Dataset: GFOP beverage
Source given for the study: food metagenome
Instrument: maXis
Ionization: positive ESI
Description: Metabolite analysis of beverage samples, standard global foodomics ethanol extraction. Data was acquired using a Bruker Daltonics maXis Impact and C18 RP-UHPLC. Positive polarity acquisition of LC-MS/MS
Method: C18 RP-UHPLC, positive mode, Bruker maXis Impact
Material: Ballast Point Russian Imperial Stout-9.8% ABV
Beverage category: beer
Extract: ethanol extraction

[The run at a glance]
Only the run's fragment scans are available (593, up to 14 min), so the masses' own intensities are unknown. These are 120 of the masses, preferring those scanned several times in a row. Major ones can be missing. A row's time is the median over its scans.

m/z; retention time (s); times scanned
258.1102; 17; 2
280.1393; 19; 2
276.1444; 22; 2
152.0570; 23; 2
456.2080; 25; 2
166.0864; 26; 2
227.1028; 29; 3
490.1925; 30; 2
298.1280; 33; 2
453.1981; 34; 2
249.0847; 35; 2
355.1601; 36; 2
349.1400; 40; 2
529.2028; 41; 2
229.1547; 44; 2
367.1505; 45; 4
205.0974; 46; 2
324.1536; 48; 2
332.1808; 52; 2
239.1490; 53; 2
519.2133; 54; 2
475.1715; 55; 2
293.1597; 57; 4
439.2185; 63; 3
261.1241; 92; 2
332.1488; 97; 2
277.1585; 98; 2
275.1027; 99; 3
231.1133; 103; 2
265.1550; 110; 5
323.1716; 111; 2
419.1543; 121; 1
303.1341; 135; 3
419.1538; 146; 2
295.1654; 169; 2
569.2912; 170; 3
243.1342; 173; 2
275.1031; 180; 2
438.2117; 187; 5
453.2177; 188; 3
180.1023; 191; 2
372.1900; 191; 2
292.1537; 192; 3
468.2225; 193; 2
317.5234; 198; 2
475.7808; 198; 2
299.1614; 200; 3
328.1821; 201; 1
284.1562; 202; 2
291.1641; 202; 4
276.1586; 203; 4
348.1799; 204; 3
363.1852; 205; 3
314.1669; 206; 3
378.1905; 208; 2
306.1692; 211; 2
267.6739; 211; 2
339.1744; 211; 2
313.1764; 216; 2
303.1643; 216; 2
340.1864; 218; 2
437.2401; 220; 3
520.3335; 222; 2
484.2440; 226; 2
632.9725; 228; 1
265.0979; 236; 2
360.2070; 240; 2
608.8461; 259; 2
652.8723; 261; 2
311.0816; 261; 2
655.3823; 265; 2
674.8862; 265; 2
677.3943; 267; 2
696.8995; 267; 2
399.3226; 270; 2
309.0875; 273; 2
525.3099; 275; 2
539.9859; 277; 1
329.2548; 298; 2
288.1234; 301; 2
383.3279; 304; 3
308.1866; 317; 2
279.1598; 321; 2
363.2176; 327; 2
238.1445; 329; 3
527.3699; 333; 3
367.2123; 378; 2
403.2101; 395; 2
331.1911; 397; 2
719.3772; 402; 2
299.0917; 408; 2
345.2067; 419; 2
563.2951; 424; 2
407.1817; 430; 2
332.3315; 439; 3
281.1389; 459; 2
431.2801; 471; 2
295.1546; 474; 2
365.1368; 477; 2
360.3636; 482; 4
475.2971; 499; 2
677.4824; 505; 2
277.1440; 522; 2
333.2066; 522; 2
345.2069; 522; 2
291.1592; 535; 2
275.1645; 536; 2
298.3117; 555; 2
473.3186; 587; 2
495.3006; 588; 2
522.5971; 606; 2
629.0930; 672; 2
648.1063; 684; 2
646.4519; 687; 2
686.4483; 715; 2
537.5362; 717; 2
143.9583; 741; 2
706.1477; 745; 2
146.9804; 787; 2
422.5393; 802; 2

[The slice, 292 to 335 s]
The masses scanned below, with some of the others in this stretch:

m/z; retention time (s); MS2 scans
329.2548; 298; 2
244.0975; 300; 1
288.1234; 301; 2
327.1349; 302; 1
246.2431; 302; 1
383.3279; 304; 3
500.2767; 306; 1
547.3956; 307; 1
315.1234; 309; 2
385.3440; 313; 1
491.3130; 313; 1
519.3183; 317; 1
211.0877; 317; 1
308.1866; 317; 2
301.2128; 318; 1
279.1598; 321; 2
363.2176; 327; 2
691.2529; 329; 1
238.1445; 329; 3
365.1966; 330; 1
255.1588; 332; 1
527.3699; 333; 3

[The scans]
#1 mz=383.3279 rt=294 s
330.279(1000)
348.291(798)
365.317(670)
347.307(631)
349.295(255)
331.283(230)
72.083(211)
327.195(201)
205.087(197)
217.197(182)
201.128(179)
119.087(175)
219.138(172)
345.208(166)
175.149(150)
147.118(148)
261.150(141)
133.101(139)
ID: Likely formula C22H42N2O3 ([M+H]+, ion C22H43N2O3+).
Peak assignments:
- m/z 133.101 C10H13+
- m/z 147.118 C11H15+
- m/z 175.149 C13H19+
- m/z 201.128 C14H17O+
- m/z 330.279 C22H36NO+ loss of 2 H2O + NH3
- m/z 347.307 C22H39N2O+ loss of 2 H2O
- m/z 348.291 C22H38NO2+ loss of H2O + NH3
- m/z 365.317 C22H41N2O2+ loss of H2O

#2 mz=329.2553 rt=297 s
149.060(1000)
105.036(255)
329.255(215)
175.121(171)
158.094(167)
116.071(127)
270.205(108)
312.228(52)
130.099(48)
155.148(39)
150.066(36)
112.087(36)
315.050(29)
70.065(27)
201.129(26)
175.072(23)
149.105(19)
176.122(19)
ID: Likely formula C16H32N4O3 ([M+H]+, ion C16H33N4O3+). Likely class: Carboxylic acids and derivatives. This scan alone may not settle the call.
Peak assignments:
- m/z 116.071 C5H10NO2+
- m/z 149.060 C9H9O2+
- m/z 158.094 C6H12N3O2+
- m/z 312.228 C16H30N3O3+ loss of NH3
- m/z 329.255 precursor
Candidates for C16H32N4O3 [M+H]+, with the chance of each:
- C10:0 N-Acyl Arginine, CCCCCCCCCC(=O)NC(CCCNC(=N)N)C(=O)O (in silico) 0.11
- something else 0.89

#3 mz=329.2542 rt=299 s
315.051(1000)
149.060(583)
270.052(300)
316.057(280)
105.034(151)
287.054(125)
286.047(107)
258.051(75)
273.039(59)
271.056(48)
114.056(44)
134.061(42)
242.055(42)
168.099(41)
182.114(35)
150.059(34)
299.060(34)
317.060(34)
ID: Tentative composition C16H33N4O3+. This scan alone may not settle the call. Some main peaks are unassigned, so the spectrum may be mixed.

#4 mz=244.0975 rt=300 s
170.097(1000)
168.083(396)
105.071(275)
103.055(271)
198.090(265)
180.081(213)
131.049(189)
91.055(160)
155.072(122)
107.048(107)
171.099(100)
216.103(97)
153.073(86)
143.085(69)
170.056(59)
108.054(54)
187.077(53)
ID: Tentatively 2-(2-formylpyrrol-1-yl)-3-phenylpropanoic acid, O=Cc1cccn1C(Cc1ccccc1)C(=O)O (C14H13NO3, [M+H]+).
Peak assignments:
- m/z 91.055 C7H7+
- m/z 103.055 C8H7+
- m/z 105.071 C8H9+
- m/z 131.049 C9H7O+
- m/z 143.085 C11H11+
- m/z 170.097 C12H12N+ loss of C2H2O3
- m/z 180.081 C13H10N+ loss of CH2O2 + H2O
- m/z 187.077 C12H11O2+ loss of C2H3NO
- m/z 216.103 C13H14NO2+ loss of CO
Candidates for C14H13NO3 [M+H]+, with the chance of each:
- 2-(2-formylpyrrol-1-yl)-3-phenylpropanoic acid, O=Cc1cccn1C(Cc1ccccc1)C(=O)O 0.69
- O=C(O)C1=CCC2C(Cc3ccccc3)C(=O)N12 0.04
- something else 0.27

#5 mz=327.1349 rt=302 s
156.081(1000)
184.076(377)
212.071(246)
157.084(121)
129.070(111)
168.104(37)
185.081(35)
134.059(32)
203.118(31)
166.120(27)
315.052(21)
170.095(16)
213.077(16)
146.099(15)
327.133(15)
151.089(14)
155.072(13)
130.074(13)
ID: Small ions: 156.081 C11H10N+, 129.070 C10H9+.

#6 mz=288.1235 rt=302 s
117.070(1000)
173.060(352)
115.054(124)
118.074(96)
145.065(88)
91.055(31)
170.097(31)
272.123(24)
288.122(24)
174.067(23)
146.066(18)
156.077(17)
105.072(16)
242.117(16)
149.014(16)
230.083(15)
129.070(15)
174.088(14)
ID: The ion is C16H18NO4+.
Peak assignments:
- m/z 115.054 C9H7+
- m/z 117.070 C9H9+
- m/z 145.065 C10H9O+
- m/z 173.060 C11H9O2+
- m/z 288.122 precursor

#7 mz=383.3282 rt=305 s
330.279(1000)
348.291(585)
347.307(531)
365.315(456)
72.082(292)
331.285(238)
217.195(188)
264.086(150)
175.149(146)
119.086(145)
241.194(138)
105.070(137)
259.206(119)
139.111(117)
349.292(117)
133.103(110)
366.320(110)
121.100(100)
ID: Likely formula C22H42N2O3 ([M+H]+, ion C22H43N2O3+). This scan alone may not settle the call.
Peak assignments:
- m/z 105.070 C8H9+
- m/z 119.086 C9H11+
- m/z 139.111 C9H15O+
- m/z 175.149 C13H19+
- m/z 330.279 C22H36NO+ loss of 2 H2O + NH3
- m/z 347.307 C22H39N2O+ loss of 2 H2O
- m/z 348.291 C22H38NO2+ loss of H2O + NH3

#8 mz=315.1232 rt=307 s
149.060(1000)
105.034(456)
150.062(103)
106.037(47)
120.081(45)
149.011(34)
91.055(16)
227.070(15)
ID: Likely Diethylene glycol dibenzoate, O=C(OCCOCCOC(=O)c1ccccc1)c1ccccc1 or a close isomer (C18H18O5, [M+H]+).
Peak assignments:
- m/z 105.034 C7H5O+
- m/z 149.060 C9H9O2+
Candidates for C18H18O5 [M+H]+, with the chance of each:
- Diethylene glycol dibenzoate, O=C(OCCOCCOC(=O)c1ccccc1)c1ccccc1 0.42
- something else 0.58

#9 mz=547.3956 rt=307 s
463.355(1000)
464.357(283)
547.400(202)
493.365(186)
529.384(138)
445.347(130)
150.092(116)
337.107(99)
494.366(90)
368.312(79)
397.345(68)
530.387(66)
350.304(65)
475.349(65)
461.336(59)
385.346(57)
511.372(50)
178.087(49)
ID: Neutral losses: H2O to 529.384, 3 H2O to 493.365. Small ions: 150.092 C9H12NO+.

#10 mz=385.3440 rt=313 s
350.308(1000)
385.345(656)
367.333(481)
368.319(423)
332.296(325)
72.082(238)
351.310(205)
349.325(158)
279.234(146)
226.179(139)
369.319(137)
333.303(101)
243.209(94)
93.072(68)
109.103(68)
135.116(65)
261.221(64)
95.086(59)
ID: Neutral losses: NH3 to 368.319, H2O to 367.333, H2O + NH3 to 350.308. Small ions: 135.116 C10H15+, 95.086 C7H11+.

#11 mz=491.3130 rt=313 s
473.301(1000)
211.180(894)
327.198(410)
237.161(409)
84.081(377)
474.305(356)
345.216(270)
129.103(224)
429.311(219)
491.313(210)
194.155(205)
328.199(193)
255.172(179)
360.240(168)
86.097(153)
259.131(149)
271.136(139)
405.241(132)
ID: Tentative composition C27H43N2O6+.
Peak assignments:
- m/z 84.081 C5H10N+
- m/z 86.097 C5H12N+
- m/z 129.103 C6H13N2O+
- m/z 194.155 C12H20NO+
- m/z 211.180 C12H23N2O+
- m/z 237.161 C13H21N2O2+
- m/z 327.198 C21H27O3+
- m/z 360.240 C18H34NO6+
- m/z 405.241 C22H33N2O5+ loss of C5H10O
- m/z 429.311 C26H41N2O3+ loss of CH2O3
- m/z 473.301 C27H41N2O5+ loss of H2O
- m/z 491.313 precursor

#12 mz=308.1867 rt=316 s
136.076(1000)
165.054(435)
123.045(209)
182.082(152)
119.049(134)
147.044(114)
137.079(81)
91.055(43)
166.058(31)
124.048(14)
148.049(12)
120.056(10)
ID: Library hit: Tyr-C8:0; C17H25NO4; [M+H]+; CCCCCCCC(=O)NC(Cc1ccc(O)cc1)C(=O)O.
Peak assignments:
- m/z 91.055 C7H7+ benzyl/tropylium
- m/z 119.049 C8H7O+
- m/z 123.045 C7H7O2+
- m/z 136.076 C8H10NO+ tyrosine immonium
- m/z 147.044 C9H7O2+
- m/z 165.054 C9H9O3+
- m/z 182.082 C9H12NO3+

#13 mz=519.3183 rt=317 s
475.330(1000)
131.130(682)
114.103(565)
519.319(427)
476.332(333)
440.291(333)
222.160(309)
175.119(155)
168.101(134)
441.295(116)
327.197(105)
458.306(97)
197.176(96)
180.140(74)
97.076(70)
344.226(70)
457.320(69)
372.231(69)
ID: Neutral losses: CO2 to 475.330. Small ions: 131.130 C5H15N4+, 97.076 C5H9N2+.

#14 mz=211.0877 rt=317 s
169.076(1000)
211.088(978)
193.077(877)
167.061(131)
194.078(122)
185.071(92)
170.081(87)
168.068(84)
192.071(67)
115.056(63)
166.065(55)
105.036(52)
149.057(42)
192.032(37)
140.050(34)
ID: [M+H]+, C13H10N2O, CC(=O)c1nccc2c1[nH]c1ccccc12, 1-acetyl beta carboline [level 2] A positional isomer or stereoisomer could give the same spectrum.
Peak assignments:
- m/z 166.065 C12H8N+ loss of CH3NO
- m/z 167.061 C11H7N2+ loss of C2H4O
- m/z 169.076 C11H9N2+ loss of C2H2O
- m/z 185.071 C11H9N2O+ loss of C2H2
- m/z 193.077 C13H9N2+ loss of H2O
- m/z 211.088 precursor

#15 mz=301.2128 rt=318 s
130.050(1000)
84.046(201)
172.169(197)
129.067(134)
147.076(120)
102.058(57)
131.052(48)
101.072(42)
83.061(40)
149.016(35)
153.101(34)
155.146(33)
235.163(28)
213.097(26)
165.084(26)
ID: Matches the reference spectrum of Gln-C10:0. Formula C15H28N2O4, ion [M+H]+, structure CCCCCCCCCC(=O)NC(CCC(N)=O)C(=O)O.
Peak assignments:
- m/z 83.061 C4H7N2+
- m/z 101.072 C4H9N2O+
- m/z 129.067 C5H9N2O2+
- m/z 130.050 C5H8NO3+
- m/z 172.169 C10H22NO+

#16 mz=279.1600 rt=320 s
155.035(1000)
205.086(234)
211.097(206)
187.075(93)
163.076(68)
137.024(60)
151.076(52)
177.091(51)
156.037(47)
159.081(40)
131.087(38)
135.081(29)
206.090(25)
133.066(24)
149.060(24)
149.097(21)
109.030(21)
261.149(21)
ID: Tentatively CC(C)=CCC1=C(O)C(O)(CC=C(C)C)C(=O)CC1=O (C16H22O4, [M+H]+).
Peak assignments:
- m/z 137.024 C7H5O3+
- m/z 151.076 C9H11O2+
- m/z 155.035 C7H7O4+
- m/z 159.081 C11H11O+
- m/z 163.076 C10H11O2+
- m/z 177.091 C11H13O2+
- m/z 205.086 C12H13O3+ loss of C4H10O
- m/z 211.097 C11H15O4+ loss of C5H8
Candidates for C16H22O4 [M+H]+, with the chance of each:
- CC(C)=CCC1=C(O)C(O)(CC=C(C)C)C(=O)CC1=O 0.53
- something else 0.47

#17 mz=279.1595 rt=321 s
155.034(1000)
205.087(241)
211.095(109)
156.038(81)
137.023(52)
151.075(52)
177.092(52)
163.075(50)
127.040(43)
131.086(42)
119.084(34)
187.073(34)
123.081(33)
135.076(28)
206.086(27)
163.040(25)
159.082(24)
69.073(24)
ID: Tentatively CC(C)=CCC1=C(O)C(O)(CC=C(C)C)C(=O)CC1=O (C16H22O4, [M+H]+).
Peak assignments:
- m/z 127.040 C6H7O3+
- m/z 131.086 C10H11+
- m/z 137.023 C7H5O3+
- m/z 151.075 C9H11O2+
- m/z 155.034 C7H7O4+
- m/z 163.075 C10H11O2+
- m/z 177.092 C11H13O2+
- m/z 205.087 C12H13O3+ loss of C4H10O
Candidates for C16H22O4 [M+H]+, with the chance of each:
- CC(C)=CCC1=C(O)C(O)(CC=C(C)C)C(=O)CC1=O 0.52
- something else 0.48

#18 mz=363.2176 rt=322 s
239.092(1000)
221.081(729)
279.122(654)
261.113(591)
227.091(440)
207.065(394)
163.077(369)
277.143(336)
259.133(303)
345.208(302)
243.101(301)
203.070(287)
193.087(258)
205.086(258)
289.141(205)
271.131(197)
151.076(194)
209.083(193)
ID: Likely formula C21H30O5 ([M+H]+, ion C21H31O5+).
Peak assignments:
- m/z 151.076 C9H11O2+
- m/z 193.087 C11H13O3+
- m/z 203.070 C12H11O3+
- m/z 205.086 C12H13O3+
- m/z 207.065 C11H11O4+
- m/z 221.081 C12H13O4+
- m/z 239.092 C12H15O5+
- m/z 259.133 C16H19O3+
- m/z 261.113 C15H17O4+
- m/z 279.122 C15H19O5+ loss of C6H12
- m/z 345.208 C21H29O4+ loss of H2O
Candidates for C21H30O5 [M+H]+, with the chance of each:
- Isohumulone, CC(C)=CCC(=O)C1(O)C(O)=C(C(=O)CC(C)C)C(=O)C1CC=C(C)C 0.32
- CCC(C)C(=O)C1=C(O)C(O)(C(=O)CC=C(C)C)C(CC=C(C)C)C1=O 0.12
- something else 0.56

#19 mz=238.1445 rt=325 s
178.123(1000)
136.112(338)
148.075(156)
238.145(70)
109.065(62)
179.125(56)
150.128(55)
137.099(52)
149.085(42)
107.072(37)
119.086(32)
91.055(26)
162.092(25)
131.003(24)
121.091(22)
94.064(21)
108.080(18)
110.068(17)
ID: Likely formula C13H19NO3 ([M+H]+, ion C13H20NO3+).
Peak assignments:
- m/z 109.065 C7H9O+
- m/z 136.112 C9H14N+
- m/z 148.075 C9H10NO+ loss of C4H10O2
- m/z 150.128 C10H16N+ loss of C3H4O3
- m/z 178.123 C11H16NO+ loss of C2H4O2
- m/z 238.145 precursor

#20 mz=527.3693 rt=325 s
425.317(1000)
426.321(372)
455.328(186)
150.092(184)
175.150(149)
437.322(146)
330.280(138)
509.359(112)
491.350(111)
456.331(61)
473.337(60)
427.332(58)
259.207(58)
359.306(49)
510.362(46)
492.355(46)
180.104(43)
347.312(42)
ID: Likely formula C28H50N2O7 ([M+H]+, ion C28H51N2O7+).
Peak assignments:
- m/z 150.092 C9H12NO+
- m/z 259.207 C18H27O+
- m/z 330.280 C22H36NO+
- m/z 359.306 C23H39N2O+
- m/z 425.317 C27H41N2O2+
- m/z 427.332 C27H43N2O2+
- m/z 437.322 C21H45N2O7+ loss of C7H6
- m/z 455.328 C28H43N2O3+
- m/z 491.350 C28H47N2O5+ loss of 2 H2O
- m/z 509.359 C28H49N2O6+ loss of H2O

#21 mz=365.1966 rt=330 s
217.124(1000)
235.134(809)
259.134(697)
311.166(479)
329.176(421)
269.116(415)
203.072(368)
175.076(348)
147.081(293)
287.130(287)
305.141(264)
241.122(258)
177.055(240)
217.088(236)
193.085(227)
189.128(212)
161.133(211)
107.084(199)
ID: Likely formula C20H28O6 ([M+H]+, ion C20H29O6+).
Peak assignments:
- m/z 147.081 C10H11O+
- m/z 161.133 C12H17+
- m/z 175.076 C11H11O2+
- m/z 177.055 C10H9O3+
- m/z 189.128 C13H17O+
- m/z 203.072 C12H11O3+
- m/z 217.124 C14H17O2+
- m/z 235.134 C14H19O3+
- m/z 259.134 C16H19O3+
- m/z 287.130 C17H19O4+
- m/z 311.166 C20H23O3+ loss of 3 H2O
- m/z 329.176 C20H25O4+ loss of 2 H2O
Candidates for C20H28O6 [M+H]+, with the chance of each:
- CC(C)C(=O)C1=C(O)C2(O)C(=O)CC3C(C)(C)C(C(C)(C)O)CC32C1=O 0.19
- something else 0.81

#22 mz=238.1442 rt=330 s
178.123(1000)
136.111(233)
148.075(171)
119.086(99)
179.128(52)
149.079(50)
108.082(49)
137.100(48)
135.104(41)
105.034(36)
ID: Likely formula C13H19NO3 ([M+H]+, ion C13H20NO3+).
Peak assignments:
- m/z 108.082 C7H10N+
- m/z 119.086 C9H11+
- m/z 148.075 C9H10NO+ loss of C4H10O2
- m/z 178.123 C11H16NO+ loss of C2H4O2

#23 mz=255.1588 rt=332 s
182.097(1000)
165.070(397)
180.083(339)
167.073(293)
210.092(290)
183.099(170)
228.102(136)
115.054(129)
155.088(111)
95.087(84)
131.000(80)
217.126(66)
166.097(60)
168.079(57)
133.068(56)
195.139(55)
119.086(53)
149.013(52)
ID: Small ions: 119.086 C9H11+, 95.087 C7H11+.

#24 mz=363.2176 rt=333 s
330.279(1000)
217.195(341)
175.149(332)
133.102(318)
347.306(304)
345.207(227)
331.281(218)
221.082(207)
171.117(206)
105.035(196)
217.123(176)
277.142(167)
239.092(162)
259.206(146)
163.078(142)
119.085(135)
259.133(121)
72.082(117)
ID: Likely formula C21H30O5 ([M+H]+, ion C21H31O5+).
Peak assignments:
- m/z 119.085 C9H11+
- m/z 133.102 C10H13+
- m/z 171.117 C13H15+
- m/z 175.149 C13H19+
- m/z 217.123 C14H17O2+
- m/z 217.195 C16H25+
- m/z 221.082 C12H13O4+
- m/z 239.092 C12H15O5+
- m/z 259.133 C16H19O3+
- m/z 259.206 C18H27O+
- m/z 345.207 C21H29O4+ loss of H2O
Candidates for C21H30O5 [M+H]+, with the chance of each:
- 17,21-dihydroxy-5beta-pregnane-3,11,20-trione, CC12CCC(=O)CC1CCC1C2C(=O)CC2(C)C1CCC2(O)C(=O)CO 0.22
- 5beta-Dihydroaldosterone, CC12CCC(=O)CC1CCC1C2C(O)CC2(C=O)C(C(=O)CO)CCC12 0.06
- something else 0.72

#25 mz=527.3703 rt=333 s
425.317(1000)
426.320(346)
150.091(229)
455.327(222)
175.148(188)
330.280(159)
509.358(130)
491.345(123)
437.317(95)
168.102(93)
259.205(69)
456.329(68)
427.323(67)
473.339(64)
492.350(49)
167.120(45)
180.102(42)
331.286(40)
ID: Likely formula C28H50N2O7 ([M+H]+, ion C28H51N2O7+).
Peak assignments:
- m/z 150.091 C9H12NO+
- m/z 168.102 C9H14NO2+
- m/z 175.148 C13H19+
- m/z 180.102 C10H14NO2+
- m/z 330.280 C22H36NO+
- m/z 425.317 C27H41N2O2+
- m/z 437.317 C28H41N2O2+
- m/z 455.327 C28H43N2O3+
- m/z 473.339 C28H45N2O4+ loss of 3 H2O
- m/z 509.358 C28H49N2O6+ loss of H2O

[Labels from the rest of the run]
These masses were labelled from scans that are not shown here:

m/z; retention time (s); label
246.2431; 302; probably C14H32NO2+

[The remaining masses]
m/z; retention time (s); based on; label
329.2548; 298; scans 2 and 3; probably C16H32N4O3 [M+H]+
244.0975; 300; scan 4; tentatively 2-(2-formylpyrrol-1-yl)-3-phenylpropanoic acid, C14H13NO3 [M+H]+
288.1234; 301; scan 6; C16H18NO4+
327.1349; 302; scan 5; unknown
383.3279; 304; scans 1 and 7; probably C22H42N2O3 [M+H]+
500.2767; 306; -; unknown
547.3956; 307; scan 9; unknown
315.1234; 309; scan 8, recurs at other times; likely Diethylene glycol dibenzoate or an isomer, C18H18O5 [M+H]+, usually a lab contaminant (perhaps background, or a peak's tail)
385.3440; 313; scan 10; unknown
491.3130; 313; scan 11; tentatively C27H43N2O6+
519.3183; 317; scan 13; unknown
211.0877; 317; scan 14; putatively 1-acetyl beta carboline, C13H10N2O [M+H]+
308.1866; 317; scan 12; putatively Tyr-C8:0, C17H25NO4 [M+H]+
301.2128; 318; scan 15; putatively Gln-C10:0, C15H28N2O4 [M+H]+
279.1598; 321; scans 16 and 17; tentatively CC(C)=CCC1=C(O)C(O)(CC=C(C)C)C(=O)CC1=O, C16H22O4 [M+H]+
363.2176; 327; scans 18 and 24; probably C21H30O5 [M+H]+
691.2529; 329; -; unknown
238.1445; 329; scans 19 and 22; probably C13H19NO3 [M+H]+
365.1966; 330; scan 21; probably C20H28O6 [M+H]+
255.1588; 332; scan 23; unknown
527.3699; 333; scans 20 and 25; probably C28H50N2O7 [M+H]+